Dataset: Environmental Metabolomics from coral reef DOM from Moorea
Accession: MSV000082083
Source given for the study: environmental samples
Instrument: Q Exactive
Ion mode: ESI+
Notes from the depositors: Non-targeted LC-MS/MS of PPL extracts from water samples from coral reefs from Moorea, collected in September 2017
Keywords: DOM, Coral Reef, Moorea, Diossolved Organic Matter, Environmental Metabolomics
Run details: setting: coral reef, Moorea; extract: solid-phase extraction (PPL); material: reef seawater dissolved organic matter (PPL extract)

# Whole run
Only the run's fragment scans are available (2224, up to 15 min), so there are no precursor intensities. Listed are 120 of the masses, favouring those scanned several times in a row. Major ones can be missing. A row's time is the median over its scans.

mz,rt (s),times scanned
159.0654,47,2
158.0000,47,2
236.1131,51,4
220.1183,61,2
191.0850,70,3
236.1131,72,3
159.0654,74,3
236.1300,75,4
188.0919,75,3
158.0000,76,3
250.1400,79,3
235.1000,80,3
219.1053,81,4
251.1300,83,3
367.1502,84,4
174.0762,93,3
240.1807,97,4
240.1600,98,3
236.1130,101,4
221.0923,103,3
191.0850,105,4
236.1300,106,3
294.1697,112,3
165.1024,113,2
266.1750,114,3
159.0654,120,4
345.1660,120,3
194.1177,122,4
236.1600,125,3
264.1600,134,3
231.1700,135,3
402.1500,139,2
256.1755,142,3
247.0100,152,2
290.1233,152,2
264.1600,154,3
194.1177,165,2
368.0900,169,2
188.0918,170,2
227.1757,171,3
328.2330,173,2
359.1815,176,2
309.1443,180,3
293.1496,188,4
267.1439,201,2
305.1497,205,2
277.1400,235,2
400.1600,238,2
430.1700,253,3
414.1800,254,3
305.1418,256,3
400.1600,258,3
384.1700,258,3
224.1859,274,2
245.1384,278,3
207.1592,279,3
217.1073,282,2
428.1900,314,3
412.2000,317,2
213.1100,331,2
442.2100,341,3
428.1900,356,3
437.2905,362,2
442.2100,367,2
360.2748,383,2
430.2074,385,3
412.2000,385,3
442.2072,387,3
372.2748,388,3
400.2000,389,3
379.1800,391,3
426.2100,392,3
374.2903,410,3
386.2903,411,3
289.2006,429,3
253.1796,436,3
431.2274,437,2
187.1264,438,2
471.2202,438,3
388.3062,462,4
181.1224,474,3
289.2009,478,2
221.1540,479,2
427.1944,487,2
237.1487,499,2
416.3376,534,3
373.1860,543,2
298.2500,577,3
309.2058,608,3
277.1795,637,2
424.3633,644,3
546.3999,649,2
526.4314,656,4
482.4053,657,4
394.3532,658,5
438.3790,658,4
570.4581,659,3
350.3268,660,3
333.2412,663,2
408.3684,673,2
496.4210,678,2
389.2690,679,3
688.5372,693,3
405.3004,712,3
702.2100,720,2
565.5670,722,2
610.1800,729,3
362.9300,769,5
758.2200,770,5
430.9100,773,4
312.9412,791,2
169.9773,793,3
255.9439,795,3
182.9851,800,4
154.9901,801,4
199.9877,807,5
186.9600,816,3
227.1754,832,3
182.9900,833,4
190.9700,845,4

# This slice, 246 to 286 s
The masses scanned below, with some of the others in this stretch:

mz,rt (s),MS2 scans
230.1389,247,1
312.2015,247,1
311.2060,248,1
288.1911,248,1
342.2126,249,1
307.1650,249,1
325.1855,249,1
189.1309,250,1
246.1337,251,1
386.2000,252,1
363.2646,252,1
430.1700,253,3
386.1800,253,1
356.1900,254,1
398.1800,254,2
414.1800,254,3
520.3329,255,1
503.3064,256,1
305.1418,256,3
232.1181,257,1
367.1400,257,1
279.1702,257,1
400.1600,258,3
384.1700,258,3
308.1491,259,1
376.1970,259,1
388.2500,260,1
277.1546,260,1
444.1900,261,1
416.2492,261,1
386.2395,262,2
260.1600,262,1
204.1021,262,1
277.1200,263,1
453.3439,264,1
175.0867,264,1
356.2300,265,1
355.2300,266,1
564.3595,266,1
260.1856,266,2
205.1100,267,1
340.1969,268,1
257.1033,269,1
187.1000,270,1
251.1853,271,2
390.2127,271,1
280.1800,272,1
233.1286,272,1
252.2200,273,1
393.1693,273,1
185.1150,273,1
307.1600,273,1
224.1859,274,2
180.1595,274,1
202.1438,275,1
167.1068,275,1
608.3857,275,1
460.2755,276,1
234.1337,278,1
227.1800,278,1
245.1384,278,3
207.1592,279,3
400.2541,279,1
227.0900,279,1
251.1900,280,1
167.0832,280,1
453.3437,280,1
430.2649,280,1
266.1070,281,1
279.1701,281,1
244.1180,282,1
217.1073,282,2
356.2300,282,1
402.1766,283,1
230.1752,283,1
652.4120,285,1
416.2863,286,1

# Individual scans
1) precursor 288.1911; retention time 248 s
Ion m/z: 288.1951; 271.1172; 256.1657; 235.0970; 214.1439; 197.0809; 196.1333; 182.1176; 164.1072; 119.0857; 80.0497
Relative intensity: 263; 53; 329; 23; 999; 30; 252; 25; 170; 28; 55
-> Neutral losses: CH4O to 256.1657. Small ions: 80.0497 C5H6N+. Ranked ion formulas (unconfirmed): C13H26N3O4+ 0.13.

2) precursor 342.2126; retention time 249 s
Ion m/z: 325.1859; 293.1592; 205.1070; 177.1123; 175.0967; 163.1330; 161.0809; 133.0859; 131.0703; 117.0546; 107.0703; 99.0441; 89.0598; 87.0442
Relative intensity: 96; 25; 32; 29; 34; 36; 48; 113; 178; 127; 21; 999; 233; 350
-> Ion C14H32NO8+, likely [M+NH4]+ of C14H28O8; structure open.
Ranked candidates for C14H28O8 [M+NH4]+: COC(=O)CCOCCOCCOCCOCCOCCO, p=23%; something else, p=77%
Annotated peaks: 325.1859 = C14H29O8+; 161.0809 = C7H13O4+; 133.0859 = C6H13O3+; 131.0703 = C6H11O3+; 117.0546 = C5H9O3+; 99.0441 = C5H7O2+; 89.0598 = C4H9O2+; 87.0442 = C4H7O2+

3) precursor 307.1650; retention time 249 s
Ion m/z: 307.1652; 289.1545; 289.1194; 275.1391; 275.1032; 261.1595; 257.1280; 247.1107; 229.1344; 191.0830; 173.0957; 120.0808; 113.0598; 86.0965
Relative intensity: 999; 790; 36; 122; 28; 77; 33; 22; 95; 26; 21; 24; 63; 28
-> Ion C16H23N2O4+, likely [M+H]+ of C16H22N2O4; structure open.
Annotated peaks: 307.1652 = C16H23N2O4+ (precursor); 289.1545 = C16H21N2O3+; 275.1391 = C15H19N2O3+; 261.1595 = C15H21N2O2+; 257.1280 = C15H17N2O2+; 229.1344 = C14H17N2O+; 113.0598 = C6H9O2+

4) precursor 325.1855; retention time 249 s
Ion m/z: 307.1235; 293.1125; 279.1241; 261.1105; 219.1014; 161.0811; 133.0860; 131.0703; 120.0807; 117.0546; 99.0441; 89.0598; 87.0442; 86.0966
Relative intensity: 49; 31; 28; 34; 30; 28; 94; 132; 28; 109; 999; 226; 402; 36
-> Appears at about the same time as scan 2, and together they fit one molecule, C14H28O8, as [M+NH4]+ there and [M+H]+ here. The ion is then C14H29O8+.
Ranked candidates for C14H28O8 [M+H]+: COC(=O)CCOCCOCCOCCOCCOCCO, p=14%; something else, p=86%
Annotated peaks: 133.0860 = C6H13O3+; 131.0703 = C6H11O3+; 117.0546 = C5H9O3+; 99.0441 = C5H7O2+; 89.0598 = C4H9O2+; 87.0442 = C4H7O2+

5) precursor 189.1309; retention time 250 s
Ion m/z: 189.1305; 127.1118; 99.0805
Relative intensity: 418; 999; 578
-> Ion C10H21OS+, likely [M]+ of C10H21OS; structure open.
Ranked candidates for C10H21OS [M]+: CCCCCC(=O)CC[S+](C)C (in silico), p=15%; something else, p=85%
Annotated peaks: 189.1305 = C10H21OS+ (precursor); 127.1118 = C8H15O+; 99.0805 = C6H11O+

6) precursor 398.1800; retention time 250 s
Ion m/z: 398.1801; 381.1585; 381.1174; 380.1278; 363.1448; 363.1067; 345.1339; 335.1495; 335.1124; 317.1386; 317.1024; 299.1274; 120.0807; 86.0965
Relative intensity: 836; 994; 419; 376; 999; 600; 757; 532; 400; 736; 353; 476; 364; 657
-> Composition C19H28NO8+; not identified further.
Annotated peaks: 398.1801 = C19H28NO8+ (precursor); 363.1448 = C19H23O7+; 345.1339 = C19H21O6+; 335.1495 = C18H23O6+; 335.1124 = C17H19O7+; 317.1386 = C18H21O5+; 317.1024 = C17H17O6+; 299.1274 = C18H19O4+

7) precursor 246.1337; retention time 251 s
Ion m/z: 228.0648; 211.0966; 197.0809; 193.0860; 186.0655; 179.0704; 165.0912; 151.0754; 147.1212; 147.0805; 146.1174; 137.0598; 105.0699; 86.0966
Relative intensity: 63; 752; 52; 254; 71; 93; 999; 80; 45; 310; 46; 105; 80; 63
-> Ion C11H20NO5+, likely [M+NH4]+ of C11H16O5; structure open.
Annotated peaks: 211.0966 = C11H15O4+; 197.0809 = C10H13O4+; 193.0860 = C11H13O3+; 179.0704 = C10H11O3+; 165.0912 = C10H13O2+; 151.0754 = C9H11O2+; 147.0805 = C10H11O+; 137.0598 = C8H9O2+; 105.0699 = C8H9+

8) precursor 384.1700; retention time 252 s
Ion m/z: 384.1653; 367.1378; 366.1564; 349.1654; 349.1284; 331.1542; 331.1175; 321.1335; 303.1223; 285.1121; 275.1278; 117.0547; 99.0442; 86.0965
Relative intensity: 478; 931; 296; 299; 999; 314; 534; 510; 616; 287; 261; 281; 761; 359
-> Reads as metal adduct ion.

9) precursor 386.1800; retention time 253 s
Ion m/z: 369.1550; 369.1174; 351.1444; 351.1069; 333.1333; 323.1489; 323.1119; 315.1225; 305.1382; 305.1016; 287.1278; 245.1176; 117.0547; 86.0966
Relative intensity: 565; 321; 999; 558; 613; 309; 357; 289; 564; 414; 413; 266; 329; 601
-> Composition C18H28NO8+; not identified further.
Annotated peaks: 369.1550 = C18H25O8+; 351.1444 = C18H23O7+; 333.1333 = C18H21O6+; 323.1489 = C17H23O6+; 323.1119 = C16H19O7+; 315.1225 = C18H19O5+; 305.1382 = C17H21O5+; 305.1016 = C16H17O6+; 287.1278 = C17H19O4+; 245.1176 = C15H17O3+; 117.0547 = C5H9O3+

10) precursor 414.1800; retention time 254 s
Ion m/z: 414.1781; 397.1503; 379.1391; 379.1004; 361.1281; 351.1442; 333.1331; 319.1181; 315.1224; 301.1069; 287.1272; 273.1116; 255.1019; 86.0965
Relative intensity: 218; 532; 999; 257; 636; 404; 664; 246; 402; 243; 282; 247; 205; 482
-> Reads as metal adduct ion.

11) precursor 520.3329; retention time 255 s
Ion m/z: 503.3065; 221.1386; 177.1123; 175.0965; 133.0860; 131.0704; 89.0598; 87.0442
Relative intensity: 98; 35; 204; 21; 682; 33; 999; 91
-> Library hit: undecaethylene glycol; C22H46O12; [M+NH4]+; C(COCCOCCOCCOCCOCCOCCOCCO)OCCOCCOCCO. Belongs to Organooxygen compounds.
Annotated peaks: 503.3065 = C22H47O12+; 221.1386 = C10H21O5+ (*CCOCCOCCOCCOCCO); 177.1123 = C8H17O4+ (*CCOCCOCCOCCO); 175.0965 = C8H15O4+; 133.0860 = C6H13O3+ (*CCOCCOCCO); 131.0704 = C6H11O3+; 89.0598 = C4H9O2+ (*CCOCCO); 87.0442 = C4H7O2+

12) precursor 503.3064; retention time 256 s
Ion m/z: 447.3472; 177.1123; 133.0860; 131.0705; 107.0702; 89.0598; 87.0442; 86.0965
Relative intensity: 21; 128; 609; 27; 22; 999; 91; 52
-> Elutes with scan 11, and the two masses fit one molecule, C22H46O12, as [M+NH4]+ there and [M+H]+ here. [M+H]+ of undecaethylene glycol (C22H46O12); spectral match. OCCOCCOCCOCCOCCOCCOCCOCCOCCOCCOCCO. Class: Organic oxygen compounds / Organooxygen compounds.
Annotated peaks: 177.1123 = C8H17O4+ (*CCOCCOCCOCCO); 133.0860 = C6H13O3+ (*CCOCCOCCO); 131.0705 = C6H11O3+; 107.0702 = C4H11O3+ (*OCCOCCO); 89.0598 = C4H9O2+ (*CCOCCO); 87.0442 = C4H7O2+

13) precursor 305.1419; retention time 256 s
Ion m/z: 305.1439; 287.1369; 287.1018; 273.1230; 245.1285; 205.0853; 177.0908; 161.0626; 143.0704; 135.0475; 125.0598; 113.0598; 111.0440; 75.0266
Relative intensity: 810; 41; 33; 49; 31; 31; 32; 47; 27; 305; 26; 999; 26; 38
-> Ranked ion formulas (unconfirmed): C14H25O5S+ 0.85. The first would be C14H24O5S as [M+H]+. Under C14H25O5S+: assigned product ions: 161.0626 C7H13O2S+, 135.0475 C5H11O2S+, 113.0598 C6H9O2+.

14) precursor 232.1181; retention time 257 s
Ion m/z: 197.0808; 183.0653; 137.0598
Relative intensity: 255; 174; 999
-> Ion C10H18NO5+, likely [M+NH4]+ of C10H14O5; structure open.
Annotated peaks: 197.0808 = C10H13O4+; 183.0653 = C9H11O4+; 137.0598 = C8H9O2+

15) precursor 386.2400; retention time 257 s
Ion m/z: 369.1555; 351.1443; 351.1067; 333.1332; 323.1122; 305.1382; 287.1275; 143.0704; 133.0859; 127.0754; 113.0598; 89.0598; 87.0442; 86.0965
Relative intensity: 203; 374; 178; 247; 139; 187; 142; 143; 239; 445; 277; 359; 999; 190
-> Ion C16H36NO9+, likely [M+NH4]+ of C16H32O9; structure open.
Annotated peaks: 143.0704 = C7H11O3+; 133.0859 = C6H13O3+; 127.0754 = C7H11O2+; 113.0598 = C6H9O2+; 89.0598 = C4H9O2+; 87.0442 = C4H7O2+

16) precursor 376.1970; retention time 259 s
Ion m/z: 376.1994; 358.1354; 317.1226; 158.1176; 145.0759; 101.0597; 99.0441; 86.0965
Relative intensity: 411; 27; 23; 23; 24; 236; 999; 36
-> Best ion formula, uncertain: C17H30NO8+.
Annotated peaks: 376.1994 = C17H30NO8+ (precursor); 101.0597 = C5H9O2+; 99.0441 = C5H7O2+

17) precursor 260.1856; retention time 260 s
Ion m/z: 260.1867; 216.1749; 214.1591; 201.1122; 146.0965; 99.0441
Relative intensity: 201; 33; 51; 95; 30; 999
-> Composition C13H26NO4+; not identified further.
Ranked candidates for C13H26NO4 [M]+: [4-carboxy-3-(3-methylbutanoyloxy)butyl]-trimethylazanium, CC(C)CC(=O)OC(CC[N+](C)(C)C)CC(=O)O, p=9%; (4-carboxy-3-pentanoyloxybutyl)-trimethylazanium, CCCCC(=O)OC(CC[N+](C)(C)C)CC(=O)O, p=5%; something else, p=86%
Annotated peaks: 260.1867 = C13H26NO4+ (precursor); 201.1122 = C10H17O4+; 99.0441 = C5H7O2+

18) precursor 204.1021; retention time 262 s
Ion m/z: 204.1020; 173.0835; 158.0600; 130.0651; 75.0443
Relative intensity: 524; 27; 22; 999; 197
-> Composition C12H14NO2+; not identified further.
Annotated peaks: 204.1020 = C12H14NO2+ (precursor); 130.0651 = C9H8N+; 75.0443 = C3H7O2+

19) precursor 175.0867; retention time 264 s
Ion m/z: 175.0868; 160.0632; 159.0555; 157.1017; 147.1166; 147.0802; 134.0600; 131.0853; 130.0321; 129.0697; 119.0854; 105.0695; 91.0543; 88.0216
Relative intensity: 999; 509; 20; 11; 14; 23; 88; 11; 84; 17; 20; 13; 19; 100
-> Composition C10H11N2O+; not identified further.
Annotated peaks: 175.0868 = C10H11N2O+ (precursor); 160.0632 = C9H8N2O+•; 159.0555 = C9H7N2O+; 134.0600 = C8H8NO+

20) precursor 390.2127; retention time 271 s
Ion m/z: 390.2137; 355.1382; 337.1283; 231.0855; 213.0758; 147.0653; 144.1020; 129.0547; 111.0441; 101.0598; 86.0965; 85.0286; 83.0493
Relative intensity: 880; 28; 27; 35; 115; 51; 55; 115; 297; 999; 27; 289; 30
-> Best ion formula, uncertain: C18H32NO8+.
Annotated peaks: 390.2137 = C18H32NO8+ (precursor); 213.0758 = C10H13O5+; 147.0653 = C6H11O4+; 144.1020 = C7H14NO2+; 129.0547 = C6H9O3+; 111.0441 = C6H7O2+; 101.0598 = C5H9O2+; 85.0286 = C4H5O2+

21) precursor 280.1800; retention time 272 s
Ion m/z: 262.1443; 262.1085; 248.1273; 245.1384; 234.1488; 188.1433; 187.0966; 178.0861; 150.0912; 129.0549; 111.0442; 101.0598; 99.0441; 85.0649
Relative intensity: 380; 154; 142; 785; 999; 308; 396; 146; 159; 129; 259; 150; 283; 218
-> Small ions: 101.0598 C5H9O2+, 85.0649 C5H9O+.

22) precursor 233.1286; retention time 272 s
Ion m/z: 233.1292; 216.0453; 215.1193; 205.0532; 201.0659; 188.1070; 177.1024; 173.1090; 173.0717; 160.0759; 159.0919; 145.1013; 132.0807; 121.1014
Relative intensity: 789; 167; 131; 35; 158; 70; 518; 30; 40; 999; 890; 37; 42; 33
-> Ion C13H17N2O2+, likely [M+H]+ of C13H16N2O2; structure open. Class: Indoles and derivatives.
Ranked candidates for C13H16N2O2 [M+H]+: C3:0 Serotonin, CCC(=O)NCCc1c[nH]c2ccc(O)cc12 (in silico), p=10%; something else, p=90%
Annotated peaks: 233.1292 = C13H17N2O2+ (precursor); 188.1070 = C12H14NO+; 177.1024 = C10H13N2O+; 173.0717 = C10H9N2O+; 160.0759 = C10H10NO+; 159.0919 = C10H11N2+; 132.0807 = C9H10N+

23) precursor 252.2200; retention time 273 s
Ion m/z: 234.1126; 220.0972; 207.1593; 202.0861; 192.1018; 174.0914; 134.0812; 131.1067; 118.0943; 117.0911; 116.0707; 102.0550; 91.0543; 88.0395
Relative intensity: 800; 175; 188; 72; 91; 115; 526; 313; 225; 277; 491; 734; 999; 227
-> Unassigned.

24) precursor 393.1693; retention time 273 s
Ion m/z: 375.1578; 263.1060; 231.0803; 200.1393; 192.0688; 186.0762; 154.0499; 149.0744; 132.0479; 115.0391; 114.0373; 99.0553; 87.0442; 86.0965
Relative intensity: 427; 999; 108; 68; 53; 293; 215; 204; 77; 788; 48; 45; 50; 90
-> Tentatively COC(=O)CCC(=O)SCCNC(=O)CCNC(=O)C(O)C(C)(C)CO or a related isomer (C16H28N2O7S, [M+H]+). Class: Carboxylic acids and derivatives.
Ranked candidates for C16H28N2O7S [M+H]+: COC(=O)CCC(=O)SCCNC(=O)CCNC(=O)C(O)C(C)(C)CO, p=16%; something else, p=84%
Annotated peaks: 375.1578 = C16H27N2O6S+; 263.1060 = C10H19N2O4S+; 231.0803 = C9H15N2O3S+; 192.0688 = C7H14NO3S+; 186.0762 = C8H12NO4+; 154.0499 = C7H8NO3+; 149.0744 = C5H13N2OS+; 132.0479 = C5H10NOS+; 115.0391 = C5H7O3+; 114.0373 = C5H8NS+; 99.0553 = C4H7N2O+; 87.0442 = C4H7O2+; 86.0965 = C5H12N+

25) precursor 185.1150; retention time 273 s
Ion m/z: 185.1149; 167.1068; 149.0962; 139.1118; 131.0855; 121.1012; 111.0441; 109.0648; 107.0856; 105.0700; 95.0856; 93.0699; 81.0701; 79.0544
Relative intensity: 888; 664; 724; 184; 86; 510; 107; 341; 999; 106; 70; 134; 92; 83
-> Composition C8H18NaO3+; not identified further. Another ion of the same compound would help confirm this.

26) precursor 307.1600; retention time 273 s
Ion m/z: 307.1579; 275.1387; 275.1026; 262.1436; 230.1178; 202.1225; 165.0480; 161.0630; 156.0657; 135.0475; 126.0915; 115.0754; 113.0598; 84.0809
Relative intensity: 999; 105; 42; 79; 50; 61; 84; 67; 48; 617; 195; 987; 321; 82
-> Small ions: 126.0915 C7H12NO+, 84.0809 C5H10N+.

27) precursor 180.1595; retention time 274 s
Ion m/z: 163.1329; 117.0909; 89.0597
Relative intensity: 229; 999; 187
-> [M+NH4]+ of C8H18O3; best candidate, uncertain: Diethylene glycol diethyl ether, CCOCCOCCOCC.
Ranked candidates for C8H18O3 [M+NH4]+: Diethylene glycol diethyl ether, CCOCCOCCOCC, p=54%; 2,2-diethoxy-1-methoxypropane, CCOC(C)(COC)OCC, p=11%; 1,1,2-triethoxyethane, CCOCC(OCC)OCC, p=3%; 1,1-diethoxy-2-methoxypropane, CCOC(OCC)C(C)OC, p=3%; something else, p=29%
Annotated peaks: 163.1329 = C8H19O3+; 117.0909 = C6H13O2+; 89.0597 = C4H9O2+

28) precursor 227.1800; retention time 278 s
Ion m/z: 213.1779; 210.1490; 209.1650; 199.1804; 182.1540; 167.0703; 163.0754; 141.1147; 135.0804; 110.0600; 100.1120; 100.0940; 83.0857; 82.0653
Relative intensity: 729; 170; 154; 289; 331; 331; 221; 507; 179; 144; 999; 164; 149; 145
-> Small ions: 83.0857 C6H11+.

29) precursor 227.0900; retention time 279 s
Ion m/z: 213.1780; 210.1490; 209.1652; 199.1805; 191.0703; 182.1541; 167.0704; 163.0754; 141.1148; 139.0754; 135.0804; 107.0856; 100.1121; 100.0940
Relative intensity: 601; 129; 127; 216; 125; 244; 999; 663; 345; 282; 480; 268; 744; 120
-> Small ions: 135.0804 C9H11O+, 107.0856 C8H11+.

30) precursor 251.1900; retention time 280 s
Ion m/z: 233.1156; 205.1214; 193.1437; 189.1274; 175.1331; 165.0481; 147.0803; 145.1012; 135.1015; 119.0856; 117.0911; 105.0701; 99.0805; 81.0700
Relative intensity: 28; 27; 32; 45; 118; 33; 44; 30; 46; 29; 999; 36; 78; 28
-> Unknown.

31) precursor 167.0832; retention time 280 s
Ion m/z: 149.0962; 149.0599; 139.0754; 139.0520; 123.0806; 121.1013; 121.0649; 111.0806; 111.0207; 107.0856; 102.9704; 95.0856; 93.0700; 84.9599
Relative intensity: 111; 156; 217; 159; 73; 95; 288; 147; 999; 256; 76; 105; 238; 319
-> Best ion formula, uncertain: C6H16O3P+. Much of the strong signal is not assigned to this ion.

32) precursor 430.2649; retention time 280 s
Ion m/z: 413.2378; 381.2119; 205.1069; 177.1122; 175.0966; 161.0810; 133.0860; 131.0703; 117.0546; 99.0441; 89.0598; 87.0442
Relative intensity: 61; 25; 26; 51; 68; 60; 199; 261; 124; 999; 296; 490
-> Tentatively COC(=O)CCOCCOCCOCCOCCOCCOCCOCCO or a related isomer (C18H36O10, [M+NH4]+).
Ranked candidates for C18H36O10 [M+NH4]+: COC(=O)CCOCCOCCOCCOCCOCCOCCOCCO, p=27%; something else, p=73%
Annotated peaks: 413.2378 = C18H37O10+; 177.1122 = C8H17O4+; 175.0966 = C8H15O4+; 161.0810 = C7H13O4+; 133.0860 = C6H13O3+; 131.0703 = C6H11O3+; 117.0546 = C5H9O3+; 99.0441 = C5H7O2+; 89.0598 = C4H9O2+; 87.0442 = C4H7O2+

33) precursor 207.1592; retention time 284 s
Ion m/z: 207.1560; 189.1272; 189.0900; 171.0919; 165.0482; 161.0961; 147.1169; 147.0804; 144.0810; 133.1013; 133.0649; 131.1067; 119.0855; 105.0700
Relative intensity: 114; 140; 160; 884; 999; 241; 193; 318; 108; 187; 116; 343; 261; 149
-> Composition C10H23O4+; not identified further. A better scan would help confirm this. Much of the strong signal is not assigned to this ion.

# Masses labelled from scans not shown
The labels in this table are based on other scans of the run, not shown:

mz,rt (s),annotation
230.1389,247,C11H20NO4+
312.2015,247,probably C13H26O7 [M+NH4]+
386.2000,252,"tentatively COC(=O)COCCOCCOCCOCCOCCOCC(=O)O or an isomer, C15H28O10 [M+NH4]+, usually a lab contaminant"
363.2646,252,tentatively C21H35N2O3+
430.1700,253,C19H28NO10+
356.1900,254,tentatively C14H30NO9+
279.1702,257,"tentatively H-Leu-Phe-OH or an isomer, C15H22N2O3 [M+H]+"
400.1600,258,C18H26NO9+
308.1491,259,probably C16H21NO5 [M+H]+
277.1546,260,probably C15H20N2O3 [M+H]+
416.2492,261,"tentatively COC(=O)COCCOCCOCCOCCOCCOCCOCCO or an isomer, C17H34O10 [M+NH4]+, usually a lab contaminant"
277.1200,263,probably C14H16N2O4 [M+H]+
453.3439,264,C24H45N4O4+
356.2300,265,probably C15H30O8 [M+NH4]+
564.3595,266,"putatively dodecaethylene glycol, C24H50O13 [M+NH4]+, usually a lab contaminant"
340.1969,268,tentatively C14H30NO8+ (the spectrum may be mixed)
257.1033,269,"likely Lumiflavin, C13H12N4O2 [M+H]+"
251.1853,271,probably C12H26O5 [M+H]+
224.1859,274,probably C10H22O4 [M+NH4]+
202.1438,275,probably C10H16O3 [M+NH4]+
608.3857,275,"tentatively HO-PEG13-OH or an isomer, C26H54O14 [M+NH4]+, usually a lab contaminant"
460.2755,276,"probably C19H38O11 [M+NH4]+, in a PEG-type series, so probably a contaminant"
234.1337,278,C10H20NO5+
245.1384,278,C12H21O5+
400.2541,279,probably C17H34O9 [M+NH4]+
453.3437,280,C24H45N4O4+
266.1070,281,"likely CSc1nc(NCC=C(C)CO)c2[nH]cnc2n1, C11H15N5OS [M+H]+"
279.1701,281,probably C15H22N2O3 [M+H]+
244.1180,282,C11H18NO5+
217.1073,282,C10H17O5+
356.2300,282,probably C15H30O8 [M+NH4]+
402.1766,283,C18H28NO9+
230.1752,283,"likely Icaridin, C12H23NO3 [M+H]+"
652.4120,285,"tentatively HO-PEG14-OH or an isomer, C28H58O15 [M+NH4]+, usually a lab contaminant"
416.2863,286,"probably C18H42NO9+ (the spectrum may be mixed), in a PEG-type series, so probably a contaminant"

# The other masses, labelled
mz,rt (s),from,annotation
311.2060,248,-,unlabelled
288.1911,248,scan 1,unlabelled
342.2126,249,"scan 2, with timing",probably [M+NH4]+ of the molecule that gives 325.1855 (C14H28O8)
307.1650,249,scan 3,probably C16H22N2O4 [M+H]+
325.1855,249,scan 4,probably C14H28O8 [M+H]+
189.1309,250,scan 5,probably C10H21OS [M]+
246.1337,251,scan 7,probably C11H16O5 [M+NH4]+
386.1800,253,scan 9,C18H28NO8+
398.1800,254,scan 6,C19H28NO8+
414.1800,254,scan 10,probably a metal adduct ion
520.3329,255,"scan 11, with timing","probably [M+NH4]+ of the molecule that gives 503.3064 (putatively undecaethylene glycol), usually a lab contaminant"
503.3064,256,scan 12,"putatively undecaethylene glycol, C22H46O12 [M+H]+, usually a lab contaminant"
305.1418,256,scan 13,unlabelled
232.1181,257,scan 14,probably C10H14O5 [M+NH4]+
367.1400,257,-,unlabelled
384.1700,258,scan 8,probably a metal adduct ion
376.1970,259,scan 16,tentatively C17H30NO8+
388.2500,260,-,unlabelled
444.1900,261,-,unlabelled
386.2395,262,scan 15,"probably C16H32O9 [M+NH4]+, in a PEG-type series, so probably a contaminant"
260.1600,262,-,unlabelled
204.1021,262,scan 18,C12H14NO2+
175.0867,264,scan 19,C10H11N2O+
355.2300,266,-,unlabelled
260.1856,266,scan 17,C13H26NO4+
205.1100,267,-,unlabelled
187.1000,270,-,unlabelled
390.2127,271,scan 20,tentatively C18H32NO8+
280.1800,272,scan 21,unlabelled
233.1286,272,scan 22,probably C13H16N2O2 [M+H]+
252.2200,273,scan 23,unlabelled
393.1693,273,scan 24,"tentatively COC(=O)CCC(=O)SCCNC(=O)CCNC(=O)C(O)C(C)(C)CO or an isomer, C16H28N2O7S [M+H]+"
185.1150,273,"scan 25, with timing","probably [M+Na]+ of the molecule that gives 180.1595 (tentatively Diethylene glycol diethyl ether), usually a lab contaminant"
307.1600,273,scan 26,unlabelled
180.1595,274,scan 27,"tentatively Diethylene glycol diethyl ether, C8H18O3 [M+NH4]+, usually a lab contaminant"
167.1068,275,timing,probably [M+H-H2O]+ of the molecule that gives 202.1438 (C10H16O3)
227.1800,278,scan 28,unlabelled
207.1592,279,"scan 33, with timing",probably [M+H]+ of the molecule that gives 224.1859 (C10H22O4)
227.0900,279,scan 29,unlabelled
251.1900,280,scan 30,unlabelled
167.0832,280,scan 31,tentatively C6H16O3P+ (the spectrum may be mixed)
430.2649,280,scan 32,"tentatively COC(=O)CCOCCOCCOCCOCCOCCOCCOCCO or an isomer, C18H36O10 [M+NH4]+, usually a lab contaminant"

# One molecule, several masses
- At 249 s, 2 masses probably come from one molecule, C14H28O8: 325.1855 [M+H]+ and 342.2126 [M+NH4]+.
- At 256 s, 2 masses probably come from one molecule, putatively undecaethylene glycol (C22H46O12), usually a lab contaminant: 503.3064 [M+H]+ and 520.3329 [M+NH4]+.
- At 274 s, 2 masses probably come from one molecule, C10H22O4: 224.1859 [M+NH4]+ and 207.1592 [M+H]+.
- At 274 s, 2 masses probably come from one molecule, tentatively Diethylene glycol diethyl ether (C8H18O3), usually a lab contaminant: 180.1595 [M+NH4]+ and 185.1150 [M+Na]+.
- At 275 s, 2 masses probably come from one molecule, C10H16O3: 202.1438 [M+NH4]+ and 167.1068 [M+H-H2O]+.